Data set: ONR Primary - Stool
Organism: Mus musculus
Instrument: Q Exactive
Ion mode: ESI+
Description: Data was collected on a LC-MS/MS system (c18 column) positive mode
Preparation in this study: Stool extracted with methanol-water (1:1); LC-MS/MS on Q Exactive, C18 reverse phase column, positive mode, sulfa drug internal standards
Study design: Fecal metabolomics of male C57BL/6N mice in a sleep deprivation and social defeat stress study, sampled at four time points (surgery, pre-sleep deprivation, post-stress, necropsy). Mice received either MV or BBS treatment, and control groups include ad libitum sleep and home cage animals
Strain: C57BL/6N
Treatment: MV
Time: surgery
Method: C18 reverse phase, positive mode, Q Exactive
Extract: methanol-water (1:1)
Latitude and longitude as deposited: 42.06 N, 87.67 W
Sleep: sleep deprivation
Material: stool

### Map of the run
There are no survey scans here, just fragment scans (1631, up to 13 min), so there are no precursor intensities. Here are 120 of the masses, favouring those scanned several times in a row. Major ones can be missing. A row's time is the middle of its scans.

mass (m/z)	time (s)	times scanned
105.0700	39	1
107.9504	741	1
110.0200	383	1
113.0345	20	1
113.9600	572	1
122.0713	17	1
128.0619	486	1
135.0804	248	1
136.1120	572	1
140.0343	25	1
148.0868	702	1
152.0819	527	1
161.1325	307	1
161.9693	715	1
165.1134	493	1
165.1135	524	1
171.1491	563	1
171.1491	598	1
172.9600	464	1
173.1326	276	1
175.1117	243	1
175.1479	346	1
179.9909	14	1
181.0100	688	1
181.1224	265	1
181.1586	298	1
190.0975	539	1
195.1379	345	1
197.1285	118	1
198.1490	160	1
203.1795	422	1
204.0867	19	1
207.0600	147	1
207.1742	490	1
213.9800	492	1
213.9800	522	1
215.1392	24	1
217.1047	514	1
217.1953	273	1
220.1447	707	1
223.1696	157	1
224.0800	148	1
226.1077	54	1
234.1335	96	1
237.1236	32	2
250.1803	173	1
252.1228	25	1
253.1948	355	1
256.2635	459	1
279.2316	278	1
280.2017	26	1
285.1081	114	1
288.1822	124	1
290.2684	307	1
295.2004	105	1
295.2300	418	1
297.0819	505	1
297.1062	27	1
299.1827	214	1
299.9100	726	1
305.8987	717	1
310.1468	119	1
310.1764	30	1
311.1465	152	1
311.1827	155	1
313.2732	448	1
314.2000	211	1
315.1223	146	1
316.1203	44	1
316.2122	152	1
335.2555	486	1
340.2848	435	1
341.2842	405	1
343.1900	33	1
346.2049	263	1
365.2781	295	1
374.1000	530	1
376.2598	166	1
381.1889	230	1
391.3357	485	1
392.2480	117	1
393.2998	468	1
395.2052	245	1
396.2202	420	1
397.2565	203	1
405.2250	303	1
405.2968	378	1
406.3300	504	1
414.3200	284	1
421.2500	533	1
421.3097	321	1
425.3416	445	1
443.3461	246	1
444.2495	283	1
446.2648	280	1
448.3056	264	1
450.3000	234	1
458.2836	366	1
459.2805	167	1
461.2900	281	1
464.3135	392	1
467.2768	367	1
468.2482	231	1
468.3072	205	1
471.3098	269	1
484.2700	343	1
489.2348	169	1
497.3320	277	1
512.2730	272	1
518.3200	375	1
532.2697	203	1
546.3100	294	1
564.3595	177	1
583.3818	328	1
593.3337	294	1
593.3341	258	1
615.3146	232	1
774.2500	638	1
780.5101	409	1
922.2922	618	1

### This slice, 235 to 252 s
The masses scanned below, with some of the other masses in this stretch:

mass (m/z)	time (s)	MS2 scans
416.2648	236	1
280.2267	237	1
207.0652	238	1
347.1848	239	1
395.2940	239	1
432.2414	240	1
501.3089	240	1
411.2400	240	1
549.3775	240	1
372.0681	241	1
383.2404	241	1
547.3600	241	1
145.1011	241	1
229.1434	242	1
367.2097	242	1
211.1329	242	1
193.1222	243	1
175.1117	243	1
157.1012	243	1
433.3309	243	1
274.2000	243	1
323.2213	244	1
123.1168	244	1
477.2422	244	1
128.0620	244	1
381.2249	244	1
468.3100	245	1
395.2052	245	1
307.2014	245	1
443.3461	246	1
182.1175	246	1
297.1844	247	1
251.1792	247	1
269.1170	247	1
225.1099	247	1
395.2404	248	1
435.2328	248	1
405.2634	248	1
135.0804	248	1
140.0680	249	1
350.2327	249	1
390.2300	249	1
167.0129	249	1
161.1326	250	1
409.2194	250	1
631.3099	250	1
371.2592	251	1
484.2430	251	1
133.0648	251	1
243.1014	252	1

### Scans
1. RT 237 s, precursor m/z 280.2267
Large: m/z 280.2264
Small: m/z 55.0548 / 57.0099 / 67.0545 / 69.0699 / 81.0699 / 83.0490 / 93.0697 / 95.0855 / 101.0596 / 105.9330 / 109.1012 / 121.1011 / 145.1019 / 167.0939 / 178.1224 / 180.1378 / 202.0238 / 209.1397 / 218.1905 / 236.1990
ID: Tentative composition C17H30NO2+. Estimated probability 0.65.
Peaks:
280.2264 C17H30NO2+ precursor
218.1905 C15H24N+
180.1378 C11H18NO+
178.1224 C11H16NO+
167.0939 C9H13NO2+•
145.1019 C11H13+
121.1011 C9H13+
109.1012 C8H13+
101.0596 C5H9O2+
95.0855 C7H11+
93.0697 C7H9+
83.0490 C5H7O+
81.0699 C6H9+
69.0699 C5H9+
67.0545 C5H7+
55.0548 C4H7+

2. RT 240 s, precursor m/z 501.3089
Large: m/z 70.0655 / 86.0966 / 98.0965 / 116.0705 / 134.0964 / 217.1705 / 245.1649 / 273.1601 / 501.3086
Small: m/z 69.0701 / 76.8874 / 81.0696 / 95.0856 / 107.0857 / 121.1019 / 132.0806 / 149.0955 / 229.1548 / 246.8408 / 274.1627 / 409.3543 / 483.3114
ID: Low-mass fragments fit 134.0964 C9H12N+, 132.0806 C9H10N+, 121.1019 C9H13+, 116.0705 C5H10NO2+, 107.0857 C8H11+, 98.0965 C6H12N+, 95.0856 C7H11+, 86.0966 C5H12N+, 70.0655 C4H8N+, 69.0701 C5H9+.

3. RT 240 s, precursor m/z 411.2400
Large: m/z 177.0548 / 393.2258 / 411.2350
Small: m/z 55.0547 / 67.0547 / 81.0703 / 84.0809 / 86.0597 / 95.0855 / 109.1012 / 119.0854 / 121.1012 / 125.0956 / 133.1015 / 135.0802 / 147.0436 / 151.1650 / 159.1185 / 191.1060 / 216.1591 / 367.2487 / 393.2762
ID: Low-mass fragments fit 135.0802 C9H11O+, 133.1015 C10H13+, 121.1012 C9H13+, 119.0854 C9H11+, 109.1012 C8H13+, 95.0855 C7H11+, 86.0597 C4H8NO+, 84.0809 C5H10N+, 81.0703 C6H9+, 67.0547 C5H7+, 55.0547 C4H7+.

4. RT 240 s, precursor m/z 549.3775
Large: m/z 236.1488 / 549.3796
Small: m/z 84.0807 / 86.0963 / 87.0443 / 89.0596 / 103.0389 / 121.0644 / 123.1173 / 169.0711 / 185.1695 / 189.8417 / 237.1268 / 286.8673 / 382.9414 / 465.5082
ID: Low-mass fragments fit 123.1173 C9H15+, 103.0389 C4H7O3+, 89.0596 C4H9O2+, 87.0443 C4H7O2+, 86.0963 C5H12N+, 84.0807 C5H10N+.

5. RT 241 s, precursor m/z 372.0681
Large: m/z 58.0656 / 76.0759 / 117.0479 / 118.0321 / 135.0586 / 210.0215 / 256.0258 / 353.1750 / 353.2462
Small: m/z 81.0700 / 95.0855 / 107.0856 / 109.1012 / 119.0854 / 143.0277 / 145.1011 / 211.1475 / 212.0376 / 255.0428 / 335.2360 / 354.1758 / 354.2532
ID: Ion C14H18N3O5S2+, likely [M+H]+ of C14H17N3O5S2; structure open. Estimated probability 0.79.
Peaks:
255.0428 C10H11N2O4S+
212.0376 C9H10NO3S+
210.0215 C9H8NO3S+
145.1011 C11H13+
143.0277 C5H7N2OS+
135.0586 C4H11N2OS+
119.0854 C9H11+
118.0321 C4H8NOS+
117.0479 C4H9N2S+
109.1012 C8H13+
107.0856 C8H11+
95.0855 C7H11+
81.0700 C6H9+
76.0759 C3H10NO+
58.0656 C3H8N+
Candidates for C14H17N3O5S2 [M+H]+, with the chance of each:
CC(O)CNC(=S)NC(=O)C1=C(O)c2ccccc2S(=O)(=O)N1C (in silico): 0.12
other: 0.88

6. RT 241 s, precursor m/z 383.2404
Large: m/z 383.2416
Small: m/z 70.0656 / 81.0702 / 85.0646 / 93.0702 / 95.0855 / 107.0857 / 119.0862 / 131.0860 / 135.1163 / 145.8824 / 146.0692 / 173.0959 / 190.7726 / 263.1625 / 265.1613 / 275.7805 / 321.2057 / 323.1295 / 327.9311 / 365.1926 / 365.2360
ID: Low-mass fragments fit 135.1163 C10H15+, 131.0860 C10H11+, 119.0862 C9H11+, 107.0857 C8H11+, 95.0855 C7H11+, 93.0702 C7H9+, 85.0646 C5H9O+, 81.0702 C6H9+, 70.0656 C4H8N+.

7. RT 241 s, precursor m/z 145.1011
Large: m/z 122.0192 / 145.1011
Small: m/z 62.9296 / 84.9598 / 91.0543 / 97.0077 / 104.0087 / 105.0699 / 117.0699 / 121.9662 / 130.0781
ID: Composition C11H13+; not identified further. A better scan would help confirm this. Some main peaks are unassigned, so the spectrum may be mixed.

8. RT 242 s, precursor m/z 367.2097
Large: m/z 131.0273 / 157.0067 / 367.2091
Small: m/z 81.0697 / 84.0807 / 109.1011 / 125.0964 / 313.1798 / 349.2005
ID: Tentative composition C18H32NaO6+. A better scan would help confirm this. Some main peaks are unassigned, so the spectrum may be mixed.

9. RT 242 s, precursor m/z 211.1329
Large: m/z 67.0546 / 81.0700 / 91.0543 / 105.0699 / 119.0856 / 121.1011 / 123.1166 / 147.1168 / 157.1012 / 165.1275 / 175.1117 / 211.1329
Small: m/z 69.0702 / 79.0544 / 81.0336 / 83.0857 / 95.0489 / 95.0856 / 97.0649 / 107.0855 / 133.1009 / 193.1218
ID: Tentatively the lipid FA 12:2;O2 (C12H20O4, [M+H-H2O]+). Estimated probability 0.50.
Peaks:
211.1329 C12H19O3+ precursor
193.1218 C12H17O2+
175.1117 C12H15O+
165.1275 C11H17O+
157.1012 C12H13+
147.1168 C11H15+
133.1009 C10H13+
123.1166 C9H15+
121.1011 C9H13+
119.0856 C9H11+
107.0855 C8H11+
105.0699 C8H9+
97.0649 C6H9O+
95.0856 C7H11+
95.0489 C6H7O+
91.0543 C7H7+
83.0857 C6H11+
81.0700 C6H9+
81.0336 C5H5O+
79.0544 C6H7+
69.0702 C5H9+
67.0546 C5H7+

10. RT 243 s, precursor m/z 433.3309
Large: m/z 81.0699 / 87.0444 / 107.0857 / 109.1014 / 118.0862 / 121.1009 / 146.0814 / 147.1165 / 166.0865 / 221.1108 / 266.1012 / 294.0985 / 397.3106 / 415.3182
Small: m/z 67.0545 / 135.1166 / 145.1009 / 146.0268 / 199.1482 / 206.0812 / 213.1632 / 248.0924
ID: Tentative composition C27H45O4+.

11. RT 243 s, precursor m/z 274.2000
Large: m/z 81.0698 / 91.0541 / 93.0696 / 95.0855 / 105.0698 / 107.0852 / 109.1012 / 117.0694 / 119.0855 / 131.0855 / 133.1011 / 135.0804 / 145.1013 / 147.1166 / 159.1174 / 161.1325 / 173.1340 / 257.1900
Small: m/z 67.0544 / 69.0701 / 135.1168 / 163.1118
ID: Tentative composition C14H28NO4+. Estimated probability 0.78.
Peaks:
163.1118 C11H15O+
161.1325 C12H17+
159.1174 C12H15+
147.1166 C11H15+
145.1013 C11H13+
135.1168 C10H15+
135.0804 C9H11O+
133.1011 C10H13+
131.0855 C10H11+
119.0855 C9H11+
117.0694 C9H9+
109.1012 C8H13+
107.0852 C8H11+
105.0698 C8H9+
95.0855 C7H11+
93.0696 C7H9+
91.0541 C7H7+
81.0698 C6H9+
69.0701 C5H9+
67.0544 C5H7+

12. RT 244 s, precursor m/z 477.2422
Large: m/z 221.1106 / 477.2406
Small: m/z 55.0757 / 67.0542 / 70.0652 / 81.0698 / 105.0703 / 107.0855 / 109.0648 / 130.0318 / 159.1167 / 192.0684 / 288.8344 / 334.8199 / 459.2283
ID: Tentative formulas, best first: C25H37N2O5S+ 0.76. The first would be C25H36N2O5S as [M+H]+. Under C25H37N2O5S+: fragments: 221.1106 C12H17N2S+, 192.0684 C7H14NO3S+, 159.1167 C12H15+, 130.0318 C5H8NOS+, 109.0648 C7H9O+, 107.0855 C8H11+, 105.0703 C8H9+, 81.0698 C6H9+, 70.0652 C4H8N+, 67.0542 C5H7+.

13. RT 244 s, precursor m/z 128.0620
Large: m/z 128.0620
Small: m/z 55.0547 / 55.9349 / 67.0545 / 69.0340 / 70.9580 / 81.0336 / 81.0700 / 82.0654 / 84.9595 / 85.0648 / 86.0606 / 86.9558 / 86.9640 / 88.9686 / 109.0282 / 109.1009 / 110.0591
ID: Likely inorganic or metal-containing ion. A better scan would help confirm this. Estimated probability 0.78.

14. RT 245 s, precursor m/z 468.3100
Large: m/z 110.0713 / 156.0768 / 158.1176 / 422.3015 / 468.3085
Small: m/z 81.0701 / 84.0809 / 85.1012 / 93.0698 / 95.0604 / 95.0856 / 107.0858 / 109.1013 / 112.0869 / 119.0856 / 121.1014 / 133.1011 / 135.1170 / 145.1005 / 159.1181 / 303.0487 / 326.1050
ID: Tentative composition C29H42NO4+. A better scan would help confirm this. Estimated probability 0.75.
Peaks:
468.3085 C29H42NO4+ precursor
158.1176 C8H16NO2+
135.1170 C10H15+
133.1011 C10H13+
119.0856 C9H11+
109.1013 C8H13+
107.0858 C8H11+
95.0856 C7H11+
93.0698 C7H9+
84.0809 C5H10N+
81.0701 C6H9+

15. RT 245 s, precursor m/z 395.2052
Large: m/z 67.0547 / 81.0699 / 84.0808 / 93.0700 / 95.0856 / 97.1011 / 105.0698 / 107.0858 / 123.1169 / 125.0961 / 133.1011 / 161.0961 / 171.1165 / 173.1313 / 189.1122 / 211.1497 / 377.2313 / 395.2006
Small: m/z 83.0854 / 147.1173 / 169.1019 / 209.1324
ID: Low-mass fragments fit 171.1165 C13H15+, 169.1019 C13H13+, 147.1173 C11H15+, 133.1011 C10H13+, 125.0961 C8H13O+, 123.1169 C9H15+, 107.0858 C8H11+, 105.0698 C8H9+, 97.1011 C7H13+, 95.0856 C7H11+, 93.0700 C7H9+, 84.0808 C5H10N+, 83.0854 C6H11+, 81.0699 C6H9+, 67.0547 C5H7+.

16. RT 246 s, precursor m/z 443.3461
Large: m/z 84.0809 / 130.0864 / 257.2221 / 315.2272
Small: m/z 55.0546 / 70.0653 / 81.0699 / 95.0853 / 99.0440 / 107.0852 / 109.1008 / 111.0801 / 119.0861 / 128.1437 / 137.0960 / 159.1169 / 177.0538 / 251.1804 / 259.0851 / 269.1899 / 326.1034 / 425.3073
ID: Tentative composition C24H47N2O5+. A better scan would help confirm this. Estimated probability 0.73.
Peaks:
315.2272 C16H31N2O4+
257.2221 C14H29N2O2+
177.0538 C10H9O3+
159.1169 C12H15+
137.0960 C9H13O+
130.0864 C6H12NO2+
128.1437 C8H18N+
119.0861 C9H11+
111.0801 C7H11O+
109.1008 C8H13+
107.0852 C8H11+
99.0440 C5H7O2+
95.0853 C7H11+
84.0809 C5H10N+
81.0699 C6H9+
70.0653 C4H8N+
55.0546 C4H7+

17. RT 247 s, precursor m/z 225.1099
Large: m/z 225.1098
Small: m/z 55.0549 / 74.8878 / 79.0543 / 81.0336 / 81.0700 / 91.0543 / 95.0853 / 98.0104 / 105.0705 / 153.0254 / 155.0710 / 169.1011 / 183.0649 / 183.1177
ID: Ion C10H18NaO4+, likely [M+Na]+ of C10H18O4; structure open. Another ion of the same compound would help confirm this. Estimated probability 0.92.
Peaks:
225.1098 C10H18NaO4+ precursor
155.0710 C8H11O3+
105.0705 C8H9+
95.0853 C7H11+
91.0543 C7H7+
81.0700 C6H9+
81.0336 C5H5O+
79.0543 C6H7+
55.0549 C4H7+

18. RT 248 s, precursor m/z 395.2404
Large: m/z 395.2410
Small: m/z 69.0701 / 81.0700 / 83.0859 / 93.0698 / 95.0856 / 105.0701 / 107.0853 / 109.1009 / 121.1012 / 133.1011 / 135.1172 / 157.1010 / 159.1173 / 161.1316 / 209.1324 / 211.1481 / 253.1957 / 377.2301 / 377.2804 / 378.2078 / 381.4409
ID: Tentative composition C20H36NaO6+. Estimated probability 0.55.
Peaks:
395.2410 C20H36NaO6+ precursor
377.2301 C20H34NaO5+
253.1957 C19H25+
211.1481 C16H19+
209.1324 C16H17+
161.1316 C12H17+
159.1173 C12H15+
157.1010 C12H13+
135.1172 C10H15+
133.1011 C10H13+
121.1012 C9H13+
109.1009 C8H13+
107.0853 C8H11+
105.0701 C8H9+
95.0856 C7H11+
93.0698 C7H9+
83.0859 C6H11+
81.0700 C6H9+
69.0701 C5H9+

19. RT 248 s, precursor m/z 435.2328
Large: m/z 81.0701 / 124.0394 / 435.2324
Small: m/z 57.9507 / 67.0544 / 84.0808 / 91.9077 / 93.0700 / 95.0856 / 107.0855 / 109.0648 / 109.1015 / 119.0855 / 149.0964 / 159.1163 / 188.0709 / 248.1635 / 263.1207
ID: Low-mass fragments fit 159.1163 C12H15+, 149.0964 C10H13O+, 124.0394 C6H6NO2+, 119.0855 C9H11+, 109.1015 C8H13+, 109.0648 C7H9O+, 107.0855 C8H11+, 95.0856 C7H11+, 93.0700 C7H9+, 84.0808 C5H10N+, 81.0701 C6H9+, 67.0544 C5H7+.

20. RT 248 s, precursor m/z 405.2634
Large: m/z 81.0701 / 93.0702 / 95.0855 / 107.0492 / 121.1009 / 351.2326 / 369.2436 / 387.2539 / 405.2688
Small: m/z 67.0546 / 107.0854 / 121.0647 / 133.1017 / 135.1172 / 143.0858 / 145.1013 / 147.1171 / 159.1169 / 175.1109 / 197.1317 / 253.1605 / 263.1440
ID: Composition C24H37O5+; not identified further. Estimated probability 1.00.
Peaks:
387.2539 C24H35O4+
369.2436 C24H33O3+
351.2326 C24H31O2+
197.1317 C15H17+
175.1109 C12H15O+
159.1169 C12H15+
147.1171 C11H15+
145.1013 C11H13+
143.0858 C11H11+
135.1172 C10H15+
133.1017 C10H13+
121.1009 C9H13+
121.0647 C8H9O+
107.0854 C8H11+
107.0492 C7H7O+
95.0855 C7H11+
93.0702 C7H9+
81.0701 C6H9+
67.0546 C5H7+

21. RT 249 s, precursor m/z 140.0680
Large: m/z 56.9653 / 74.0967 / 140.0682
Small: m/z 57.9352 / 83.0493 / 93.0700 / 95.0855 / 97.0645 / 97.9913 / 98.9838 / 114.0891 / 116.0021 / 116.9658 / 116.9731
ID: Tentative composition C5H11NNaO2+. This spectrum alone may not be enough to confirm it. Some main peaks are unassigned, so the spectrum may be mixed.

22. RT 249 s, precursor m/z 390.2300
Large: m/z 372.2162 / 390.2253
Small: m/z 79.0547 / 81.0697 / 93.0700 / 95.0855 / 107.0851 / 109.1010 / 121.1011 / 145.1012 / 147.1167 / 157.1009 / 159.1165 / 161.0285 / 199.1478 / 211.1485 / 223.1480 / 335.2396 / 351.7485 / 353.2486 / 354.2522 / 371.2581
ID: Low-mass fragments fit 159.1165 C12H15+, 157.1009 C12H13+, 147.1167 C11H15+, 145.1012 C11H13+, 121.1011 C9H13+, 109.1010 C8H13+, 107.0851 C8H11+, 95.0855 C7H11+, 93.0700 C7H9+, 81.0697 C6H9+, 79.0547 C6H7+.

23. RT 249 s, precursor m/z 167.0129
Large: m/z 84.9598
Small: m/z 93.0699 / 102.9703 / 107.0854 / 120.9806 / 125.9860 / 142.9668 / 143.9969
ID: Likely inorganic or metal-containing ion. Estimated probability 0.80.

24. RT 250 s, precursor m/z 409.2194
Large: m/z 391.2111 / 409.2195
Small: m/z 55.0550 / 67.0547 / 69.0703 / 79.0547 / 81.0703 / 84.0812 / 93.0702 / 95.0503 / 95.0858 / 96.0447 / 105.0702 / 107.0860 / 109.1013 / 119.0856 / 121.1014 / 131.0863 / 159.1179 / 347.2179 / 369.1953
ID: Tentative formulas, best first: C21H28F3N4O+ 0.19. Low-mass fragments fit 121.1014 C9H13+, 119.0856 C9H11+, 109.1013 C8H13+, 107.0860 C8H11+, 105.0702 C8H9+, 96.0447 C5H6NO+, 95.0858 C7H11+, 93.0702 C7H9+, 84.0812 C5H10N+, 81.0703 C6H9+, 79.0547 C6H7+, 69.0703 C5H9+, 67.0547 C5H7+.

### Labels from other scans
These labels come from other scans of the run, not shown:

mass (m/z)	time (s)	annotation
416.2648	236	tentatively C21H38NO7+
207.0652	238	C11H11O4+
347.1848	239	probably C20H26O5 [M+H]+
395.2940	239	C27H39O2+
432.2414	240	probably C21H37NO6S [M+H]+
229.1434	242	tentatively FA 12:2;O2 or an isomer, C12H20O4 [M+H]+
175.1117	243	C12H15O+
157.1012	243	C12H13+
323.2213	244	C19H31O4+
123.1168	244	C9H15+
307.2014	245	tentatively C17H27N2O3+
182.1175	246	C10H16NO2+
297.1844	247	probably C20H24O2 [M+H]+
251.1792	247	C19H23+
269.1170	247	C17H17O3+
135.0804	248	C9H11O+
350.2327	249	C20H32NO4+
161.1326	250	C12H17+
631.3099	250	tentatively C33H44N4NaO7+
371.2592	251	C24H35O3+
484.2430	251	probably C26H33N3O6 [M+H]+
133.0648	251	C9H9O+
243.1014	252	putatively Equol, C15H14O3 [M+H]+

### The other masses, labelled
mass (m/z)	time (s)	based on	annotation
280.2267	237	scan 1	tentatively C17H30NO2+
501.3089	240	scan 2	not assigned
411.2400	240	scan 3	not assigned
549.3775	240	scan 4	not assigned
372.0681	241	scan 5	probably C14H17N3O5S2 [M+H]+
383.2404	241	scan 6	not assigned
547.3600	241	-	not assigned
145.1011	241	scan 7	probably C11H13+ (the spectrum may be mixed)
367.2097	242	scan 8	tentatively C18H32NaO6+ (the spectrum may be mixed)
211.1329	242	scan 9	tentatively FA 12:2;O2, C12H20O4 [M+H-H2O]+
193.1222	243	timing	probably [M+H-2H2O]+ of the molecule that gives 229.1434 (tentatively FA 12:2;O2 or an isomer)
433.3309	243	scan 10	tentatively C27H45O4+
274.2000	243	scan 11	tentatively C14H28NO4+
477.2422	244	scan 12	not assigned
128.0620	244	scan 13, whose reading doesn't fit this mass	not assigned
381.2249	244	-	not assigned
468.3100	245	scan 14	tentatively C29H42NO4+
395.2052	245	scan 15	not assigned
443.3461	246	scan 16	tentatively C24H47N2O5+
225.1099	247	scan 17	probably C10H18O4 [M+Na]+
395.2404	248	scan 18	tentatively C20H36NaO6+
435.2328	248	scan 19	not assigned
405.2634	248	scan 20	C24H37O5+
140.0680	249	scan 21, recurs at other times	tentatively C5H11NNaO2+ (the spectrum may be mixed) (perhaps background, or a peak's tail)
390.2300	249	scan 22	not assigned
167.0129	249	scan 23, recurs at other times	probably an inorganic or metal-containing ion (perhaps background, or a peak's tail)
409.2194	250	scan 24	not assigned

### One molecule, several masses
- At 242 s, 2 masses probably come from one molecule, tentatively FA 12:2;O2 or an isomer (C12H20O4): 229.1434 [M+H]+ and 193.1222 [M+H-2H2O]+.